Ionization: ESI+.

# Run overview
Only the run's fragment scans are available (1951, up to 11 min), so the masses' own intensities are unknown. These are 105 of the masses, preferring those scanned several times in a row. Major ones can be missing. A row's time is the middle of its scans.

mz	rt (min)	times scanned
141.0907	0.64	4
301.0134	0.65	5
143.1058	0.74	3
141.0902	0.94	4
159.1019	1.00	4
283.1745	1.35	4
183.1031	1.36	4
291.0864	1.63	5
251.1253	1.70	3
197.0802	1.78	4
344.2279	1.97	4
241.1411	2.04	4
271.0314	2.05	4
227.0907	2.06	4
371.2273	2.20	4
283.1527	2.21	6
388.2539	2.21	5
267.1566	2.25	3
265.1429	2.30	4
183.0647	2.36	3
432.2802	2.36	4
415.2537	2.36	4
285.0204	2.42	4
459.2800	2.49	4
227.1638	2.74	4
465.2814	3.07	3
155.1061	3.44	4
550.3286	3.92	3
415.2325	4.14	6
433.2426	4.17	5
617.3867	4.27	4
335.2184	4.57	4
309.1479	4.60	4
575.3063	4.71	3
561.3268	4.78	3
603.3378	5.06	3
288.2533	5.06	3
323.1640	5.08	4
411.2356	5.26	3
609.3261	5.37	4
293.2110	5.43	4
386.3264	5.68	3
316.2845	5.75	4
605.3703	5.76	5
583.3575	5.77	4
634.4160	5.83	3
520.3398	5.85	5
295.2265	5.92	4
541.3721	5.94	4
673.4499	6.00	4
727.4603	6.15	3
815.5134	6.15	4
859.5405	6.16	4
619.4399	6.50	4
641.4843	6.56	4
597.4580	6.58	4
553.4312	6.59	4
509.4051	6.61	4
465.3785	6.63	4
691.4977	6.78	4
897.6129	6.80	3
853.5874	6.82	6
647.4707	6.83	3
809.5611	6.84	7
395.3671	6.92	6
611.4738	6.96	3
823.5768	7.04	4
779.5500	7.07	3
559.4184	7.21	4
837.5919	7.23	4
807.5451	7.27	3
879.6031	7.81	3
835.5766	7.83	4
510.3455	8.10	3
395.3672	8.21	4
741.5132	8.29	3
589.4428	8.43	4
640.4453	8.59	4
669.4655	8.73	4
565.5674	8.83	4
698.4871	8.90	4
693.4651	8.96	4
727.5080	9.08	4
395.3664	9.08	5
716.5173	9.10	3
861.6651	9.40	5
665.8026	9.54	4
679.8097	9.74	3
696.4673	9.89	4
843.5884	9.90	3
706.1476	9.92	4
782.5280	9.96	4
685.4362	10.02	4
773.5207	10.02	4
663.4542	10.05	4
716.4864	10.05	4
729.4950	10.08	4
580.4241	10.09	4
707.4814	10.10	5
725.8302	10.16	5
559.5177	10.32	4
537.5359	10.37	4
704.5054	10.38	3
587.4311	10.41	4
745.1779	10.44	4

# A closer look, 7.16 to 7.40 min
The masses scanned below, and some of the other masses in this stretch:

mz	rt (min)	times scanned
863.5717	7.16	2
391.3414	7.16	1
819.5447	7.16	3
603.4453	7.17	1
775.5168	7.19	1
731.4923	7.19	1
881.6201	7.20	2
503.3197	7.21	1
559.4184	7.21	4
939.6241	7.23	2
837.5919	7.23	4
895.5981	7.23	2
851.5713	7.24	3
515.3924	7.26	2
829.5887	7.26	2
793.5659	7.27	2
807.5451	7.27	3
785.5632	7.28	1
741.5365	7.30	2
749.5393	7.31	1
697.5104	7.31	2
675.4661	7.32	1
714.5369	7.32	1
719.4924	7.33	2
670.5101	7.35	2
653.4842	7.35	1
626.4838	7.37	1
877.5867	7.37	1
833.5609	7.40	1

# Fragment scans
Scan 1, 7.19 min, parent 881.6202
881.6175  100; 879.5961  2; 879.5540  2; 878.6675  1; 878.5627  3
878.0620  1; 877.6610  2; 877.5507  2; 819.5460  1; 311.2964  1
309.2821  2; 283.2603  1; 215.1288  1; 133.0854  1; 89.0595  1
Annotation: Low-mass fragments fit 133.0854 C6H13O3+, 89.0595 C4H9O2+. No confident formula. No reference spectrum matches.

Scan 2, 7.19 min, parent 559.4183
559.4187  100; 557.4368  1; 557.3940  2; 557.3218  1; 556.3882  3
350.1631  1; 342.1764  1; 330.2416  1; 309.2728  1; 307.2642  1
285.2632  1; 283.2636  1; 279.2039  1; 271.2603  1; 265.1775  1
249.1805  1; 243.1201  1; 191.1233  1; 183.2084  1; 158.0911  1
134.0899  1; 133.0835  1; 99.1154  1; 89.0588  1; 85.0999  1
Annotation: Tentative composition C29H60NaO8+. A better scan would help confirm this.

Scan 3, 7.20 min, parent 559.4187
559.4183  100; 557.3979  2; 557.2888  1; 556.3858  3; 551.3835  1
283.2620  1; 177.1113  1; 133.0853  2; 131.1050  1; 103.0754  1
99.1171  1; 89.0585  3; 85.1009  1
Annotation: Likely formula C29H60O8 ([M+Na]+, ion C29H60NaO8+). A better scan would help confirm this.
Annotated peaks: m/z 85.1009 C6H13+; m/z 99.1171 C7H15+; m/z 103.0754 C5H11O2+; m/z 283.2620 C18H35O2+; m/z 559.4183 C29H60NaO8+ (precursor)
Possible structures for C29H60O8 [M+Na]+ (probability): CCCCCCCCCCCCCCCOCCOCCOCCOCCOCCOCCOCCO (0.08); CCCCCCCCCCCCOCCOCCOCCOCCOCCCCCOCCOCCO (0.06); something else (0.86)

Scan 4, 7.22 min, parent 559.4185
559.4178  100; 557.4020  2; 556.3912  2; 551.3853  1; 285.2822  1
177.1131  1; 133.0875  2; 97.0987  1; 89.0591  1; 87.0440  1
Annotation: Tentative composition C29H60NaO8+. A better scan would help confirm this.

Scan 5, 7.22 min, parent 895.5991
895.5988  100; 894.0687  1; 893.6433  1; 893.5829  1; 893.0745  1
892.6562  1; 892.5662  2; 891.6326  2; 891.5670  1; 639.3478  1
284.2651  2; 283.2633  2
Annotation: Tentative composition C44H88NaO16+. Another ion of the same compound would help confirm this.

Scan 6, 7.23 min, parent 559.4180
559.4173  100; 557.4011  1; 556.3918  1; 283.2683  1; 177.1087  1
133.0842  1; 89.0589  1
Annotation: Tentative composition C29H60NaO8+. A better scan would help confirm this.

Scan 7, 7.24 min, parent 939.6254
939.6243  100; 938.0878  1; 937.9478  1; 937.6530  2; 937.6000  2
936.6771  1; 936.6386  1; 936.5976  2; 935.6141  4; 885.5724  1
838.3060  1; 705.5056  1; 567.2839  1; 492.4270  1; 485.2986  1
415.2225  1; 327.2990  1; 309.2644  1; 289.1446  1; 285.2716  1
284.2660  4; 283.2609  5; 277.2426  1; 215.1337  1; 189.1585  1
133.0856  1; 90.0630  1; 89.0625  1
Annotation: Tentative composition C46H92NaO17+. A better scan would help confirm this.

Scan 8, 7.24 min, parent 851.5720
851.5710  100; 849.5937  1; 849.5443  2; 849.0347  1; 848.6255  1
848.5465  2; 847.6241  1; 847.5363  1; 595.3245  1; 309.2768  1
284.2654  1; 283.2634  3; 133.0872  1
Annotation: Tentative composition C42H84NaO15+. Another ion of the same compound would help confirm this.

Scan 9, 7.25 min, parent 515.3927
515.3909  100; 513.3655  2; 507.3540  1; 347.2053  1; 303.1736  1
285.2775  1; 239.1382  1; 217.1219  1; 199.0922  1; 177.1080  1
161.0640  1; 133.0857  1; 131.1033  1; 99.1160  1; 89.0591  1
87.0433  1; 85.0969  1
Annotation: Tentative composition C27H56NaO7+. A better scan would help confirm this.

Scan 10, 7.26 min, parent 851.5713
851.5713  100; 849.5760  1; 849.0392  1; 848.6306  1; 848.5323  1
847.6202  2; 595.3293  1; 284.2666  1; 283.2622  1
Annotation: Tentative composition C42H84NaO15+. Another ion of the same compound would help confirm this.

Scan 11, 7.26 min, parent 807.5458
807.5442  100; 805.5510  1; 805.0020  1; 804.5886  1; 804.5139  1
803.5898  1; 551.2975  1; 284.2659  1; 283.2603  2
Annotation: Tentative composition C40H80NaO14+. Another ion of the same compound would help confirm this.

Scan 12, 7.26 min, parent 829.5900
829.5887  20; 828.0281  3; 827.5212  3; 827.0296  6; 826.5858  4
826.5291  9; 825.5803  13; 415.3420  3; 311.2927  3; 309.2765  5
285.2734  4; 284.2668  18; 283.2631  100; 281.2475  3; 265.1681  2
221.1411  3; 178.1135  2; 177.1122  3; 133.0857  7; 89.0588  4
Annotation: Tentative composition C42H85O15+. Another ion of the same compound would help confirm this.
Annotated peaks: m/z 89.0588 C4H9O2+; m/z 133.0857 C6H13O3+; m/z 283.2631 C18H35O2+; m/z 309.2765 C20H37O2+; m/z 829.5887 C42H85O15+ (precursor)

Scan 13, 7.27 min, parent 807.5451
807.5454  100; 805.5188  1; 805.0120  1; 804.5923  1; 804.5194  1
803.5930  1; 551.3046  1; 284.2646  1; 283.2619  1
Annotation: Tentative composition C40H80NaO14+. Another ion of the same compound would help confirm this.

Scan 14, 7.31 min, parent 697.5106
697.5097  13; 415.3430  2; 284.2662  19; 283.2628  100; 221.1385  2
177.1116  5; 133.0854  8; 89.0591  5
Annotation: Tentatively CCCCCCCCCCCCCCCC(=O)OCCOCCOCCOCCOCCOCCOCCOCCOCCOCCO or a related isomer (C36H72O12, [M+H]+).
Annotated peaks: m/z 89.0591 C4H9O2+; m/z 133.0854 C6H13O3+; m/z 177.1116 C8H17O4+; m/z 283.2628 C18H35O2+; m/z 697.5097 C36H73O12+ (precursor)

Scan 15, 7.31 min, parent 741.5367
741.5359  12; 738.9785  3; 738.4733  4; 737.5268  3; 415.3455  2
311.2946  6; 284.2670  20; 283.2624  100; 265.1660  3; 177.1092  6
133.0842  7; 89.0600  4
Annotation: Tentatively CCCCCCCCCCCCCCCC(=O)OCCOCCOCCOCCOCCOCCOCCOCCOCCOCCOCCO or a related isomer (C38H76O13, [M+H]+).
Annotated peaks: m/z 89.0600 C4H9O2+; m/z 283.2624 C18H35O2+; m/z 311.2946 C20H39O2+; m/z 741.5359 C38H77O13+ (precursor)

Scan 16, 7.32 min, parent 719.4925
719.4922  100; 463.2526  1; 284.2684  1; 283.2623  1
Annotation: Appears at about the same time as scan 14, and together they fit one molecule, C36H72O12, as [M+H]+ there and [M+Na]+ here. The ion is then C36H72NaO12+.

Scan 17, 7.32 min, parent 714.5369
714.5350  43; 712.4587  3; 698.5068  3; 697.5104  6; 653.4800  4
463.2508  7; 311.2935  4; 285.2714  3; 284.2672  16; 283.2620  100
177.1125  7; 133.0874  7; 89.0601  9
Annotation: Elutes with scan 14, and the two masses fit one molecule, C36H72O12, as [M+H]+ there and [M+NH4]+ here. [M+NH4]+ of C36H72O12; probably CCCCCCCCCCCCCCCC(=O)OCCOCCOCCOCCOCCOCCOCCOCCOCCOCCO or a near isomer.
Annotated peaks: m/z 89.0601 C4H9O2+; m/z 177.1125 C8H17O4+; m/z 283.2620 C18H35O2+; m/z 697.5104 C36H73O12+ (loss of NH3); m/z 714.5350 C36H76NO12+ (precursor)

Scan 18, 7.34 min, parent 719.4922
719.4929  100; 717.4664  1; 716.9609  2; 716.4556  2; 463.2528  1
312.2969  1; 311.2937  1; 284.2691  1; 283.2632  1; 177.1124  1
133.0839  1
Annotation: Elutes with scan 17, and the two masses fit one molecule, C36H72O12, as [M+NH4]+ there and [M+Na]+ here. So this ion is probably C36H72NaO12+.

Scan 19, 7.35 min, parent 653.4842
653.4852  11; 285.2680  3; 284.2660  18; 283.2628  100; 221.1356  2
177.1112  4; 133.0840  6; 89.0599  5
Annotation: Tentatively CCCCCCCCCCCCCCCC(=O)OCCOCCOCCOCCOCCOCCOCCOCCOCCO or a related isomer (C34H68O11, [M+H]+).
Annotated peaks: m/z 89.0599 C4H9O2+; m/z 283.2628 C18H35O2+; m/z 653.4852 C34H69O11+ (precursor)

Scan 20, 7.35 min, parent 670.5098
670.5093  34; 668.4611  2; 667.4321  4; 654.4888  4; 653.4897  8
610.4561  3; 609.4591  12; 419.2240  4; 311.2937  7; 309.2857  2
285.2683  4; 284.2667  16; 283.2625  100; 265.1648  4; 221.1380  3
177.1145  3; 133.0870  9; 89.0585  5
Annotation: Appears at about the same time as scan 19, and together they fit one molecule, C34H68O11, as [M+H]+ there and [M+NH4]+ here. So this ion is probably C34H72NO11+.
Annotated peaks: m/z 89.0585 C4H9O2+; m/z 265.1648 C12H25O6+; m/z 283.2625 C18H35O2+; m/z 311.2937 C20H39O2+; m/z 670.5093 C34H72NO11+ (precursor)

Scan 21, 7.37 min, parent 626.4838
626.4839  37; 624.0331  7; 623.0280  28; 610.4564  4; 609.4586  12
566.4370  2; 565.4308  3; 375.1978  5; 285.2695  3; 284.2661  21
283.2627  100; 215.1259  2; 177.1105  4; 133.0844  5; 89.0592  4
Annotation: Tentative composition C32H68NO10+. Another ion of the same compound would help confirm this.
Annotated peaks: m/z 283.2627 C18H35O2+; m/z 626.4839 C32H68NO10+ (precursor)

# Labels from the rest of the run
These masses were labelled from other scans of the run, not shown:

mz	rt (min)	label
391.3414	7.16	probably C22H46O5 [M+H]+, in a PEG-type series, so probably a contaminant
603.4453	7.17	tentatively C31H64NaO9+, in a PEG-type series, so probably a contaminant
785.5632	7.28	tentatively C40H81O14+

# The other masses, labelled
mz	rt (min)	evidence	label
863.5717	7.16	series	probably a PEG-type polymer or detergent, in a series with steps of C2H4O
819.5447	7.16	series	probably a PEG-type polymer or detergent, in a series with steps of C2H4O
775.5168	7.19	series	probably a PEG-type polymer or detergent, in a series with steps of C2H4O
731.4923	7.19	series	probably a PEG-type polymer or detergent, in a series with steps of C2H4O
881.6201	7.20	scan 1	not assigned
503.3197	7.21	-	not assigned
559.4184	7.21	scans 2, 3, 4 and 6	probably C29H60O8 [M+Na]+, in a PEG-type series, so probably a contaminant
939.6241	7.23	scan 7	tentatively C46H92NaO17+
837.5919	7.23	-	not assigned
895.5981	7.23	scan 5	tentatively C44H88NaO16+
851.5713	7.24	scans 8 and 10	tentatively C42H84NaO15+
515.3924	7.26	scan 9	tentatively C27H56NaO7+, in a PEG-type series, so probably a contaminant
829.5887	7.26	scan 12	tentatively C42H85O15+
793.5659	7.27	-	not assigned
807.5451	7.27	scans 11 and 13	tentatively C40H80NaO14+
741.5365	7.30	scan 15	tentatively CCCCCCCCCCCCCCCC(=O)OCCOCCOCCOCCOCCOCCOCCOCCOCCOCCOCCO or an isomer, C38H76O13 [M+H]+, usually a lab contaminant
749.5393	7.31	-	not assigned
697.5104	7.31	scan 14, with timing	probably [M+H]+ of the molecule that gives 714.5369 (C36H72O12), usually a lab contaminant
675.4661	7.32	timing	probably [M+Na]+ of the molecule that gives 653.4842 (C34H68O11), usually a lab contaminant
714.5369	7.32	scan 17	likely CCCCCCCCCCCCCCCC(=O)OCCOCCOCCOCCOCCOCCOCCOCCOCCOCCO or an isomer, C36H72O12 [M+NH4]+, usually a lab contaminant
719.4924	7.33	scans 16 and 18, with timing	probably [M+Na]+ of the molecule that gives 714.5369 (C36H72O12), usually a lab contaminant
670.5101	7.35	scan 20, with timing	probably [M+NH4]+ of the molecule that gives 653.4842 (C34H68O11), usually a lab contaminant
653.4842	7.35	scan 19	tentatively CCCCCCCCCCCCCCCC(=O)OCCOCCOCCOCCOCCOCCOCCOCCOCCO or an isomer, C34H68O11 [M+H]+, usually a lab contaminant
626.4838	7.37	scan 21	tentatively C32H68NO10+
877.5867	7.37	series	probably a PEG-type polymer or detergent, in a series with steps of C2H4O
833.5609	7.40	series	probably a PEG-type polymer or detergent, in a series with steps of C2H4O

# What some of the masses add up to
- At 7.32 min, 3 masses probably come from one molecule, likely CCCCCCCCCCCCCCCC(=O)OCCOCCOCCOCCOCCOCCOCCOCCOCCOCCO or an isomer (C36H72O12), usually a lab contaminant: 714.5369 [M+NH4]+, 697.5104 [M+H]+ and 719.4924 [M+Na]+.
- At 7.35 min, 3 masses probably come from one molecule, tentatively CCCCCCCCCCCCCCCC(=O)OCCOCCOCCOCCOCCOCCOCCOCCOCCO or an isomer (C34H68O11), usually a lab contaminant: 653.4842 [M+H]+, 675.4661 [M+Na]+ and 670.5101 [M+NH4]+.